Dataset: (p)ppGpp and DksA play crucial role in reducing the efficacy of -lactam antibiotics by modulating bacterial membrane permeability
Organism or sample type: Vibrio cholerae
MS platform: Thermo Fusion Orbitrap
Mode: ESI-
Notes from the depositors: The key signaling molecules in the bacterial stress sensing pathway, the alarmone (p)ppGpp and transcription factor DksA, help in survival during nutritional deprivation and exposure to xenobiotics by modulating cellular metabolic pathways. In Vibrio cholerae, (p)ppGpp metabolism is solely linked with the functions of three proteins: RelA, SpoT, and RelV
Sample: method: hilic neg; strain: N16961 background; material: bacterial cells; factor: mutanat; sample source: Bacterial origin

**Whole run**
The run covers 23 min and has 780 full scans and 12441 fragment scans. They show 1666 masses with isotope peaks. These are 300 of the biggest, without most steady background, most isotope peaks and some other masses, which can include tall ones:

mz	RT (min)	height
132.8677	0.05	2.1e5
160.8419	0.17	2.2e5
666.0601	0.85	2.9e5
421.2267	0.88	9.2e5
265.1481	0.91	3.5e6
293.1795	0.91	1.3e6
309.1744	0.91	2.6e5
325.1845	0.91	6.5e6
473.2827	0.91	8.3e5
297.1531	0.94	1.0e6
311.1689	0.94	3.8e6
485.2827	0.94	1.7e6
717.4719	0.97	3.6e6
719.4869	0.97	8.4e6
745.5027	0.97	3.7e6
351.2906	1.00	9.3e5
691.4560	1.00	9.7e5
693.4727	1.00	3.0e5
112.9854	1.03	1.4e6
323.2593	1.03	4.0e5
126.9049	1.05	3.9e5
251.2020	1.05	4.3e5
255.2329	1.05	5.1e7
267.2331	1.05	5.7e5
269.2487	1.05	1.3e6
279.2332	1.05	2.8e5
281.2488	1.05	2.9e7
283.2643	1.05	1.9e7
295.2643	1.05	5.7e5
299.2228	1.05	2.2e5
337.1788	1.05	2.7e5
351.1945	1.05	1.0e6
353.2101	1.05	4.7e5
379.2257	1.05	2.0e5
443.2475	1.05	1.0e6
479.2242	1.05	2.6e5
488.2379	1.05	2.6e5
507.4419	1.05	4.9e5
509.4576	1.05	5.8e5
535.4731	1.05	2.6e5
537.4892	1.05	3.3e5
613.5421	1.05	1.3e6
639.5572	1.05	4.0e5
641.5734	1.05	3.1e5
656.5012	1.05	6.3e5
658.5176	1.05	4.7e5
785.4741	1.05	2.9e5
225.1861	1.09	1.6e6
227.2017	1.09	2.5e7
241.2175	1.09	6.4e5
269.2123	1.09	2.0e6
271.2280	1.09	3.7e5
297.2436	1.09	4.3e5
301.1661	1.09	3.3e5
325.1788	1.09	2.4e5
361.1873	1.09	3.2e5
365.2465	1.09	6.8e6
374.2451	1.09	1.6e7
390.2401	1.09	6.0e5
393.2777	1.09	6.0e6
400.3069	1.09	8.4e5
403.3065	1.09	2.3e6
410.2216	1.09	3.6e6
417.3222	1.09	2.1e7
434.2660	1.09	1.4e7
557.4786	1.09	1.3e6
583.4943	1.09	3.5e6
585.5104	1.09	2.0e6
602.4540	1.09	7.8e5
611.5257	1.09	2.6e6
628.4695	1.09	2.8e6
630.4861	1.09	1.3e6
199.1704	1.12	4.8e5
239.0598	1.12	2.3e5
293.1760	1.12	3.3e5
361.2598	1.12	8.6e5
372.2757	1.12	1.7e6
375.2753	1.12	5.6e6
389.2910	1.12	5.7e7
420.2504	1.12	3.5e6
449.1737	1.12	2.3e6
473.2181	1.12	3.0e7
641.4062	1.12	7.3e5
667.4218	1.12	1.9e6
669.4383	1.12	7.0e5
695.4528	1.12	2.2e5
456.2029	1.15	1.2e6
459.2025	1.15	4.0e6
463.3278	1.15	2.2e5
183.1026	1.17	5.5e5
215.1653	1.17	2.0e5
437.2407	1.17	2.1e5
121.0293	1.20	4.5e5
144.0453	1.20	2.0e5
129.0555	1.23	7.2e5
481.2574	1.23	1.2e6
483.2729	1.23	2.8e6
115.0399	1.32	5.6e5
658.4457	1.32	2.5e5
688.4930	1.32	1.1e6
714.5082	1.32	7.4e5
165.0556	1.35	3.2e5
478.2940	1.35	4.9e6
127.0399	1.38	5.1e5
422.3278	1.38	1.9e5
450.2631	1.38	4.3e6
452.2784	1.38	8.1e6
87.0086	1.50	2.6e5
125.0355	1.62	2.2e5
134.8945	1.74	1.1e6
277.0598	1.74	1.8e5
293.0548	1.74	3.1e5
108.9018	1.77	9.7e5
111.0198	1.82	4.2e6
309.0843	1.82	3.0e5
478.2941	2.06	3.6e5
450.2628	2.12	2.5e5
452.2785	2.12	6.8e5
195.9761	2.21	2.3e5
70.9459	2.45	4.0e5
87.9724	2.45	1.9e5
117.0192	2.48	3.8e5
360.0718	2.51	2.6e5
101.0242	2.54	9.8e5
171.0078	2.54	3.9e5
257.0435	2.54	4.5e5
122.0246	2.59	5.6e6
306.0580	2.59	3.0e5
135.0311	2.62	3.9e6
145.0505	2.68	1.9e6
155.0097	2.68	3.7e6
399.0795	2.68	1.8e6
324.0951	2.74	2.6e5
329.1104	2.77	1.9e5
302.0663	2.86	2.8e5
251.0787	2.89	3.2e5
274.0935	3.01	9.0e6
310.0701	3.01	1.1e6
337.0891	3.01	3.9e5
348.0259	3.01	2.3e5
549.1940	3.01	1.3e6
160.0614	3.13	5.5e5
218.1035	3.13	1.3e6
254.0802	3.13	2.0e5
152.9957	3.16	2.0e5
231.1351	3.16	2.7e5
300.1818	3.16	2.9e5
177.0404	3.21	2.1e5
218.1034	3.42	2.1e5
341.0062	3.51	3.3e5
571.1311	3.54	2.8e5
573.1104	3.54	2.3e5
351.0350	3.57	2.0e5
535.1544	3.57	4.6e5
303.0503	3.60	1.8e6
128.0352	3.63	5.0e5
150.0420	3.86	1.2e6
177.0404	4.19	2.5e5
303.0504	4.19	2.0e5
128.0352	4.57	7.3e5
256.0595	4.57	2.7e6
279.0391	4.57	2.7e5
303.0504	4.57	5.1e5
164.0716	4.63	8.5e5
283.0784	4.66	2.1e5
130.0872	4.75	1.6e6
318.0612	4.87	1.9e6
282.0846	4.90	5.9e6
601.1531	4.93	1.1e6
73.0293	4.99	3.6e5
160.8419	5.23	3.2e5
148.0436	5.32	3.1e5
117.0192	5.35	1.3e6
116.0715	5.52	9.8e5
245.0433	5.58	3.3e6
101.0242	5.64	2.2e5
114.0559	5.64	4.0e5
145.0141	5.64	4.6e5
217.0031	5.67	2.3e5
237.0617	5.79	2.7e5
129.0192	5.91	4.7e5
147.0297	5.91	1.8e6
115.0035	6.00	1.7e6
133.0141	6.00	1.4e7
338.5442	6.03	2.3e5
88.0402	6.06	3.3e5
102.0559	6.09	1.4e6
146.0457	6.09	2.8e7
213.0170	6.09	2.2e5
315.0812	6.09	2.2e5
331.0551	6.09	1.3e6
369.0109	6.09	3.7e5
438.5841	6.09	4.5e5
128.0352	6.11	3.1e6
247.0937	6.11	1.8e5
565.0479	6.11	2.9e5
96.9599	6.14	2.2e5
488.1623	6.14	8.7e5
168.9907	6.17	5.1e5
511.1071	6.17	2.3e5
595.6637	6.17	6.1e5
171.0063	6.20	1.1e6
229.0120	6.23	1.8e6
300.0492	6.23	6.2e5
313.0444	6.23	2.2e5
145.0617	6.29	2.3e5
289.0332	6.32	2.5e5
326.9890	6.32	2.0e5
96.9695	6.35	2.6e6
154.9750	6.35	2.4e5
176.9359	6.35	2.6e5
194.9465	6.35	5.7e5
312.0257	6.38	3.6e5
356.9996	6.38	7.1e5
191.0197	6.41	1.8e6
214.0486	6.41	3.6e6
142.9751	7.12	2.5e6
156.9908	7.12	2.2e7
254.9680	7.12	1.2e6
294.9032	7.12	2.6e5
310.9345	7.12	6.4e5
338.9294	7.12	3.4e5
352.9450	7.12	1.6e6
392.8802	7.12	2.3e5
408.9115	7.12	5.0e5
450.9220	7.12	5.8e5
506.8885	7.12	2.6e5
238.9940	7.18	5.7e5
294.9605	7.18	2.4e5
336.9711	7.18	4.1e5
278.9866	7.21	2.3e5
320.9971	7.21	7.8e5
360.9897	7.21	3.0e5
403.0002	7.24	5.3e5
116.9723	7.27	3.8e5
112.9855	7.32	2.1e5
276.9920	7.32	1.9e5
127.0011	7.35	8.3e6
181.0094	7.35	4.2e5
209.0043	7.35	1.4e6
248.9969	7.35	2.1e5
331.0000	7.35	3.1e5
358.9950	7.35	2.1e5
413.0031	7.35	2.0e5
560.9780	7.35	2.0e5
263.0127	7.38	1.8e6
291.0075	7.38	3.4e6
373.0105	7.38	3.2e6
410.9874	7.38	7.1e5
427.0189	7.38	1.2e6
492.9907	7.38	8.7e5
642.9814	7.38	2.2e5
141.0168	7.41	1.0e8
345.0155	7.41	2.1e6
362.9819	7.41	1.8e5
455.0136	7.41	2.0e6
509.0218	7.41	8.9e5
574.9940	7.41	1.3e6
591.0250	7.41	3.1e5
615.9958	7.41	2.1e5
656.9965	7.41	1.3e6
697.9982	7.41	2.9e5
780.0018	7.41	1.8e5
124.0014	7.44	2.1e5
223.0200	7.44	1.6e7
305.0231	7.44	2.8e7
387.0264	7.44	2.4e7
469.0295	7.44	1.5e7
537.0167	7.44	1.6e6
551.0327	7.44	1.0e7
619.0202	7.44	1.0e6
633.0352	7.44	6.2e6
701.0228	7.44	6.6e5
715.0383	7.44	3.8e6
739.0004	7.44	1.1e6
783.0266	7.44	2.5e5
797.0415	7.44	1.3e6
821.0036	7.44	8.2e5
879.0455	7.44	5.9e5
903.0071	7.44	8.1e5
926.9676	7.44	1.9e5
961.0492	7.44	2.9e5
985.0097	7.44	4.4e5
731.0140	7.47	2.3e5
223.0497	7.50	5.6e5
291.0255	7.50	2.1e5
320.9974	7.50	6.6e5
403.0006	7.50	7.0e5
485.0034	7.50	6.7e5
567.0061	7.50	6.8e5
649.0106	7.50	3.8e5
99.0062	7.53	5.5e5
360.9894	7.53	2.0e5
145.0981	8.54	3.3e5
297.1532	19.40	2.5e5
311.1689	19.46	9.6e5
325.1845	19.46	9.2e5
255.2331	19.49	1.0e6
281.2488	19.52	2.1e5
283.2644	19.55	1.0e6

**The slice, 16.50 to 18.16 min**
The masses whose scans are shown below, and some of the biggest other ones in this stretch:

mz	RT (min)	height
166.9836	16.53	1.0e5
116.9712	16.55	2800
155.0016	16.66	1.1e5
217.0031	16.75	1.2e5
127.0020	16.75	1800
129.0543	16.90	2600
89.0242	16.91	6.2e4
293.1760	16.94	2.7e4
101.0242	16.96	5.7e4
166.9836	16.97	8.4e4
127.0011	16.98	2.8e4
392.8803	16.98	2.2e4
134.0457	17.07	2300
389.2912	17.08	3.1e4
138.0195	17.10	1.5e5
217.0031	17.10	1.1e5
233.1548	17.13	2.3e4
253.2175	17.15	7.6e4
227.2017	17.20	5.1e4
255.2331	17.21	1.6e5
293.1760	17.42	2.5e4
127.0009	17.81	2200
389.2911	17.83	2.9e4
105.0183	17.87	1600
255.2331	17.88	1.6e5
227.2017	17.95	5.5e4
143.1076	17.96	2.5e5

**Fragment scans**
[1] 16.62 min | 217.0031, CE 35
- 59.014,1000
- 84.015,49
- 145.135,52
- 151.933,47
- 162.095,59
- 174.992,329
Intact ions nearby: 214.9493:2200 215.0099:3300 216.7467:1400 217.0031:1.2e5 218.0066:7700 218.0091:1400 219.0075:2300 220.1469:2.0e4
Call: Tentative formulas, best first: C4H11O6P2-, score 0.14. Neutral losses: C2H2O to 174.992.

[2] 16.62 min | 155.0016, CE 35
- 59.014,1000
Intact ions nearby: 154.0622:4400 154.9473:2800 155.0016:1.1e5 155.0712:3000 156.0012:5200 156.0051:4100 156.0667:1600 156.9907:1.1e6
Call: Ion formula probably C3H7O5S-. The call may need more than this one scan. Confidence 0.80.
Chance of each structure for C3H8O5S [M-H]-:
  LLQ, O=S(=O)(O)CC(O)CO, p=0.45
  2,2-dihydroxypropane-1-sulfonic acid, CC(O)(O)CS(=O)(=O)O, p=0.03
  other, p=0.52
Annotated peaks:
  59.014: C2H3O2- loss of CH4O3S

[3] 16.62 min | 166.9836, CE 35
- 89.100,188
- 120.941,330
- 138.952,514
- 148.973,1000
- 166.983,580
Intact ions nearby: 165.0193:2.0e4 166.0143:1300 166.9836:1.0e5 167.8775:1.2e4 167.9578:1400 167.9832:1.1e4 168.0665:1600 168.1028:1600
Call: Likely inorganic or metal-containing ion. A better scan would help confirm this. Confidence 0.78.

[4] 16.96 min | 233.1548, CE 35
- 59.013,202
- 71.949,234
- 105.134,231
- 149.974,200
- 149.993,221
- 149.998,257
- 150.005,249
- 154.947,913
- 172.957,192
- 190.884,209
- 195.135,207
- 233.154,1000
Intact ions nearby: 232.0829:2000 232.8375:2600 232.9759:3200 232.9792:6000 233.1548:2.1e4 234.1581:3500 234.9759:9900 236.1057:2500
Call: Ion formula probably C15H21O2-. A better scan would help confirm this. Some main peaks are unassigned, so the spectrum may be mixed.

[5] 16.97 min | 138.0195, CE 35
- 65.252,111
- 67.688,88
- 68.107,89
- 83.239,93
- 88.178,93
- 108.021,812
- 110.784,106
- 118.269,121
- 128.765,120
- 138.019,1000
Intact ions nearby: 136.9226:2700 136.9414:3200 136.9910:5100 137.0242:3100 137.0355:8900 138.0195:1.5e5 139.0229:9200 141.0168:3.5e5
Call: Composition C6H4NO3-; not identified further. A better scan would help confirm this.

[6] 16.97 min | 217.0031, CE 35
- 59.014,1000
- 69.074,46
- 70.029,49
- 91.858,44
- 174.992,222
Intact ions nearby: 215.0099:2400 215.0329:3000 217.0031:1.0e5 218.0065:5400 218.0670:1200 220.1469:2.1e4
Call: Neutral losses: C2H2O to 174.992.

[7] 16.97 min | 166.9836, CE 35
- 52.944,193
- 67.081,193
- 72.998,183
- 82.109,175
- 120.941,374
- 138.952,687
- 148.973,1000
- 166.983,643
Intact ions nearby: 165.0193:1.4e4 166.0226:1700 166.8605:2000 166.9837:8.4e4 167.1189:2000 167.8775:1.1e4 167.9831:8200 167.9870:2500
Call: Likely inorganic or metal-containing ion. A better scan would help confirm this. Confidence 0.78.

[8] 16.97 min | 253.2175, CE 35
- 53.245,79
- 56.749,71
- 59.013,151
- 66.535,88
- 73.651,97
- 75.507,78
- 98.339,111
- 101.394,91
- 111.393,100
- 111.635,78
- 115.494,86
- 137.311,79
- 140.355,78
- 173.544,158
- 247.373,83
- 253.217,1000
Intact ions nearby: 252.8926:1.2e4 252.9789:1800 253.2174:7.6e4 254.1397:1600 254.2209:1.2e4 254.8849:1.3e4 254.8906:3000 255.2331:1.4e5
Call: Ion formula probably C16H29O2-. A better scan would help confirm this.

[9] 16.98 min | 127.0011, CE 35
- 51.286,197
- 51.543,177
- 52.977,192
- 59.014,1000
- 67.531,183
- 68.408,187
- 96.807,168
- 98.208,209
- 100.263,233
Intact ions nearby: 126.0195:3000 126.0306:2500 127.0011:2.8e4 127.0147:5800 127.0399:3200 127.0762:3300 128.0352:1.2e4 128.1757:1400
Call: Ion formula probably C3H4NaO4-. This ion alone may not settle the call. Some main peaks are unassigned, so the spectrum may be mixed.

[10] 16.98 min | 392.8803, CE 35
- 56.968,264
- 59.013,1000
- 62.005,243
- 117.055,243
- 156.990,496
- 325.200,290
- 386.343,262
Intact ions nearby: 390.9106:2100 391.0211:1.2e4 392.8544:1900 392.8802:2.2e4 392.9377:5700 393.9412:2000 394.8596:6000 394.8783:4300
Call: No annotation.

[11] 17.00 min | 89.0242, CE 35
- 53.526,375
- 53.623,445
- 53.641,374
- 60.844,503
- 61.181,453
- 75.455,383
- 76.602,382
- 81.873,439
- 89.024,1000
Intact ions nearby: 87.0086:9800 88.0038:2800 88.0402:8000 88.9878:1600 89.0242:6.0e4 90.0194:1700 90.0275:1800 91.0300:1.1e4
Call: Composition C3H5O3-; not identified further. Possibly formed in the source. Some main peaks are unassigned, so the spectrum may be mixed.

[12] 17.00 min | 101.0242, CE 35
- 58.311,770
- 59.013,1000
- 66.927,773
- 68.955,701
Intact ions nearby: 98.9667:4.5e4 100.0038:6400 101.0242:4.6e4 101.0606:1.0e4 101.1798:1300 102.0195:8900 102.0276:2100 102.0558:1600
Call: Composition C4H5O3-; not identified further. A better scan would help confirm this. Some main peaks are unassigned, so the spectrum may be mixed.

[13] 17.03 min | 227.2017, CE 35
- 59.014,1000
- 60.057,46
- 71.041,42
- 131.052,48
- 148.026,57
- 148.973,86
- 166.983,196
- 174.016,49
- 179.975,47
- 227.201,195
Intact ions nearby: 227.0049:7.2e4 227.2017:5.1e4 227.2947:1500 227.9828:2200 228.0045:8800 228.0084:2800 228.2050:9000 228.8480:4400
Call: C14H27O2-; most likely C14H28O2 as [M-H]-. No structure assigned. Confidence 0.93. Class: Fatty Acyls.
Chance of each structure for C14H28O2 [M-H]-:
  Dodecyl acetate, CCCCCCCCCCCCOC(C)=O, p=0.11
  Myristic acid, CCCCCCCCCCCCCC(=O)O, p=0.10
  other, p=0.79
Annotated peaks:
  227.201: C14H27O2- (precursor)
  59.014: C2H3O2- loss of C12H24

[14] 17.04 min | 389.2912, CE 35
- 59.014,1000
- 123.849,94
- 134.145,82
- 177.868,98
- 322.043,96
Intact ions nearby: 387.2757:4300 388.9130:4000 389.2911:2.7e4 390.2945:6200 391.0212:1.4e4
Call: Composition C21H41O6-; not identified further. Confidence 0.95.
Annotated peaks:
  59.014: C2H3O2-

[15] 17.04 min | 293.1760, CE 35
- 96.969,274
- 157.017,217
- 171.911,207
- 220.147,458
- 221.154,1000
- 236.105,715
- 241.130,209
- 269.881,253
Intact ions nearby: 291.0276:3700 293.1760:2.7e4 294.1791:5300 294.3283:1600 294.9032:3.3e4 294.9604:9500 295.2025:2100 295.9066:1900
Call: Composition C17H25O4-; not identified further. Confidence 1.00.
Annotated peaks:
  236.105: C13H16O4-•
  221.154: C14H21O2- loss of C3H4O2
  220.147: C14H20O2-•

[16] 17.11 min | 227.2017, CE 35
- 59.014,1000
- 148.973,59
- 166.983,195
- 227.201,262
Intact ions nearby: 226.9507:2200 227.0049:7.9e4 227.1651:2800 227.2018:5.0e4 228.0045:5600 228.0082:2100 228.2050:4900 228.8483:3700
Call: C14H27O2-; most likely C14H28O2 as [M-H]-. No structure assigned. Confidence 0.94. Class: Fatty Acyls.
Chance of each structure for C14H28O2 [M-H]-:
  Dodecyl acetate, CCCCCCCCCCCCOC(C)=O, p=0.11
  Myristic acid, CCCCCCCCCCCCCC(=O)O, p=0.10
  other, p=0.79
Annotated peaks:
  227.201: C14H27O2- (precursor)
  59.014: C2H3O2- loss of C12H24

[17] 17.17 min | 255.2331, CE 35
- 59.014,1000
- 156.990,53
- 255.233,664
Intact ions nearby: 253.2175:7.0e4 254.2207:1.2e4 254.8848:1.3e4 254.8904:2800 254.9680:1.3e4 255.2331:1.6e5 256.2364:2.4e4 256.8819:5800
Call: Composition C16H31O2-; not identified further. Confidence 0.98.
Annotated peaks:
  255.233: C16H31O2- (precursor)
  59.014: C2H3O2- loss of C14H28

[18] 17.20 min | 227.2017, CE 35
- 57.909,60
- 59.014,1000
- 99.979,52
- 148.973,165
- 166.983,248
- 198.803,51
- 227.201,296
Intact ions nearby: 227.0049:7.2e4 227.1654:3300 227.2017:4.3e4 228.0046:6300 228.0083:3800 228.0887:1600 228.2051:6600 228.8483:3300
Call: C14H27O2-; most likely C14H28O2 as [M-H]-. No structure assigned. Confidence 0.94. Class: Fatty Acyls.
Chance of each structure for C14H28O2 [M-H]-:
  Dodecyl acetate, CCCCCCCCCCCCOC(C)=O, p=0.11
  Myristic acid, CCCCCCCCCCCCCC(=O)O, p=0.10
  other, p=0.79
Annotated peaks:
  227.201: C14H27O2- (precursor)
  59.014: C2H3O2- loss of C12H24

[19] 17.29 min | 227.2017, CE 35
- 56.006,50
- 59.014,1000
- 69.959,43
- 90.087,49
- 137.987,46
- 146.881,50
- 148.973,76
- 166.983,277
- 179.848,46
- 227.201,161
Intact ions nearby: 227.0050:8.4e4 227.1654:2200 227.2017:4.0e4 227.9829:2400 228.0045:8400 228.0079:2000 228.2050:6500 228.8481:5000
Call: C14H27O2-; most likely C14H28O2 as [M-H]-. No structure assigned. Confidence 0.93.
Chance of each structure for C14H28O2 [M-H]-:
  Dodecyl acetate, CCCCCCCCCCCCOC(C)=O, p=0.11
  Myristic acid, CCCCCCCCCCCCCC(=O)O, p=0.10
  other, p=0.79
Annotated peaks:
  227.201: C14H27O2- (precursor)
  59.014: C2H3O2- loss of C12H24

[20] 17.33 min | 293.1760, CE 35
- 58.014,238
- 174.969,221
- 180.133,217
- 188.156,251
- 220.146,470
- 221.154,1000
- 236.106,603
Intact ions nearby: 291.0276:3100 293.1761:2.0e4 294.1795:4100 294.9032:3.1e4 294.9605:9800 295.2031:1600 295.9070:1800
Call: Composition C17H25O4-; not identified further. Confidence 1.00.
Annotated peaks:
  236.106: C13H16O4-•
  221.154: C14H21O2- loss of C3H4O2
  220.146: C14H20O2-•
  188.156: C14H20-•

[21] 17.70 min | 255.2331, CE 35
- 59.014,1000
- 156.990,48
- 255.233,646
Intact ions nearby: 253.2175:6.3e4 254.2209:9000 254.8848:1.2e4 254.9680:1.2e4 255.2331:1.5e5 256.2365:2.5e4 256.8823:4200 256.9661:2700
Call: Composition C16H31O2-; not identified further. Confidence 0.99.
Chance of each structure for C16H32O2 [M-H]-:
  Tetradecyl acetate, CCCCCCCCCCCCCCOC(C)=O, p=0.15
  tetradecan-2-yl acetate, CCCCCCCCCCCCC(C)OC(C)=O, p=0.04
  tetradecan-6-yl acetate, CCCCCCCCC(CCCCC)OC(C)=O, p=0.03
  tetradecan-7-yl acetate, CCCCCCCC(CCCCCC)OC(C)=O, p=0.03
  other, p=0.75
Annotated peaks:
  255.233: C16H31O2- (precursor)
  59.014: C2H3O2- loss of C14H28

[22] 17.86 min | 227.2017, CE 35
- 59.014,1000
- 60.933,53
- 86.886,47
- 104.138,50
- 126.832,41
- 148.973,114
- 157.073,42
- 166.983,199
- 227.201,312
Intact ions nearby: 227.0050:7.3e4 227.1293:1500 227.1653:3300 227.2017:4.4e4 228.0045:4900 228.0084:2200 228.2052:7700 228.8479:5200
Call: C14H27O2-; most likely C14H28O2 as [M-H]-. No structure assigned. Confidence 0.93.
Chance of each structure for C14H28O2 [M-H]-:
  Dodecyl acetate, CCCCCCCCCCCCOC(C)=O, p=0.11
  Myristic acid, CCCCCCCCCCCCCC(=O)O, p=0.10
  other, p=0.79
Annotated peaks:
  227.201: C14H27O2- (precursor)
  59.014: C2H3O2- loss of C12H24

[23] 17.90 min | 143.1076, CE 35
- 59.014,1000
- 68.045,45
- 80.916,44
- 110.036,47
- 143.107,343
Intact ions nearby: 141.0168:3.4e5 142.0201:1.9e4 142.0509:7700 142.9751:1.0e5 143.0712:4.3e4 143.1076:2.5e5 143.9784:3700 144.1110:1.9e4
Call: C8H15O2-; most likely C8H16O2 as [M-H]-. No structure assigned. Confidence 0.95.
Chance of each structure for C8H16O2 [M-H]-:
  Hexyl acetate, CCCCCCOC(C)=O, p=0.25
  other, p=0.75
Annotated peaks:
  143.107: C8H15O2- (precursor)
  59.014: C2H3O2- loss of C6H12

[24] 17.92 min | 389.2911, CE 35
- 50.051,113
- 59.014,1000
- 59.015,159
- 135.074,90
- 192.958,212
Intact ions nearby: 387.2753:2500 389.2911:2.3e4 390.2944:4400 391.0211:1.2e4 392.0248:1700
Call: Composition C21H41O6-; not identified further. Confidence 0.96.
Annotated peaks:
  59.014: C2H3O2-

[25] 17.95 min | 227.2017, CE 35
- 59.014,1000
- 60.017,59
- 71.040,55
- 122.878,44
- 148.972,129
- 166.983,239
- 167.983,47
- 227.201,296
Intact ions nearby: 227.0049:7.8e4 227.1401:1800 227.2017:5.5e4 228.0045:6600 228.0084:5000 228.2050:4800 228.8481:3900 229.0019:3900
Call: C14H27O2-; most likely C14H28O2 as [M-H]-. No structure assigned. Confidence 0.93.
Chance of each structure for C14H28O2 [M-H]-:
  Dodecyl acetate, CCCCCCCCCCCCOC(C)=O, p=0.11
  Myristic acid, CCCCCCCCCCCCCC(=O)O, p=0.10
  other, p=0.79
Annotated peaks:
  227.201: C14H27O2- (precursor)
  59.014: C2H3O2- loss of C12H24

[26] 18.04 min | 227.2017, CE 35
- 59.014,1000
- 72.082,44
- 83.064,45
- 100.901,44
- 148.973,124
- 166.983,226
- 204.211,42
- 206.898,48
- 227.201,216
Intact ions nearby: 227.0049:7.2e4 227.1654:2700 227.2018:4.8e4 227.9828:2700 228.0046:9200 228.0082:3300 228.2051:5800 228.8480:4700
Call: C14H27O2-; most likely C14H28O2 as [M-H]-. No structure assigned. Confidence 0.93.
Chance of each structure for C14H28O2 [M-H]-:
  Dodecyl acetate, CCCCCCCCCCCCOC(C)=O, p=0.11
  Myristic acid, CCCCCCCCCCCCCC(=O)O, p=0.10
  other, p=0.79
Annotated peaks:
  227.201: C14H27O2- (precursor)
  59.014: C2H3O2- loss of C12H24

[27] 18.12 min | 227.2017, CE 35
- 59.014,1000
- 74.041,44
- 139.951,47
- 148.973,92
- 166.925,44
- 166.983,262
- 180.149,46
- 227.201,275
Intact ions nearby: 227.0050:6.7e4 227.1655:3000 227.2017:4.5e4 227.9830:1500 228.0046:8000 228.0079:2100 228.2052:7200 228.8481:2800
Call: C14H27O2-; most likely C14H28O2 as [M-H]-. No structure assigned. Confidence 0.94.
Chance of each structure for C14H28O2 [M-H]-:
  Dodecyl acetate, CCCCCCCCCCCCOC(C)=O, p=0.11
  Myristic acid, CCCCCCCCCCCCCC(=O)O, p=0.10
  other, p=0.79
Annotated peaks:
  227.201: C14H27O2- (precursor)
  59.014: C2H3O2- loss of C12H24

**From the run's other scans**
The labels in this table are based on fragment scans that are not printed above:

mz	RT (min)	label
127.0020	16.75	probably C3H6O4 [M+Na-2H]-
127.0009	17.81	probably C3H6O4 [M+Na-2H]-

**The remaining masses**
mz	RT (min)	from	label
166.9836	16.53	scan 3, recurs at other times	probably an inorganic or metal-containing ion (perhaps background, or a peak's tail)
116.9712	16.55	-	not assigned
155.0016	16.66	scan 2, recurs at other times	tentatively C3H7O5S- (perhaps background, or a peak's tail)
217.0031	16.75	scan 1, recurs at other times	not assigned (perhaps background, or a peak's tail)
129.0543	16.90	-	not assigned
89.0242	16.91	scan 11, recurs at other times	probably C3H5O3- (the spectrum may be mixed) (perhaps background, or a peak's tail)
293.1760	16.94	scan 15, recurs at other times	C17H25O4- (perhaps background, or a peak's tail)
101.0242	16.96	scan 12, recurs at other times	probably C4H5O3- (the spectrum may be mixed) (perhaps background, or a peak's tail)
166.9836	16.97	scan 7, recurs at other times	probably an inorganic or metal-containing ion (perhaps background, or a peak's tail)
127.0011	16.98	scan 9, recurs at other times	tentatively C3H4NaO4- (the spectrum may be mixed) (perhaps background, or a peak's tail)
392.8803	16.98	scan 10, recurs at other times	not assigned (perhaps background, or a peak's tail)
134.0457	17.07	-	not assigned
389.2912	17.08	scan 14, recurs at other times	C21H41O6- (perhaps background, or a peak's tail)
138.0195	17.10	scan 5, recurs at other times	probably C6H4NO3- (perhaps background, or a peak's tail)
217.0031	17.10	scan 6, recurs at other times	not assigned (perhaps background, or a peak's tail)
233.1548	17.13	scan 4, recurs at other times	tentatively C15H21O2- (the spectrum may be mixed) (perhaps background, or a peak's tail)
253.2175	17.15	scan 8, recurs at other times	tentatively C16H29O2- (perhaps background, or a peak's tail)
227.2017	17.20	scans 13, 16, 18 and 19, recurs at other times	probably C14H28O2 [M-H]- (perhaps background, or a peak's tail)
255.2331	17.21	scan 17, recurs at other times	C16H31O2- (perhaps background, or a peak's tail)
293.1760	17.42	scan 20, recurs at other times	C17H25O4- (perhaps background, or a peak's tail)
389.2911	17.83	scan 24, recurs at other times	C21H41O6- (perhaps background, or a peak's tail)
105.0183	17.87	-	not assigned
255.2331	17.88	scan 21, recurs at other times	C16H31O2- (perhaps background, or a peak's tail)
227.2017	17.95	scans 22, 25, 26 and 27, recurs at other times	probably C14H28O2 [M-H]- (perhaps background, or a peak's tail)
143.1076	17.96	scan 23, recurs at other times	probably C8H16O2 [M-H]- (perhaps background, or a peak's tail)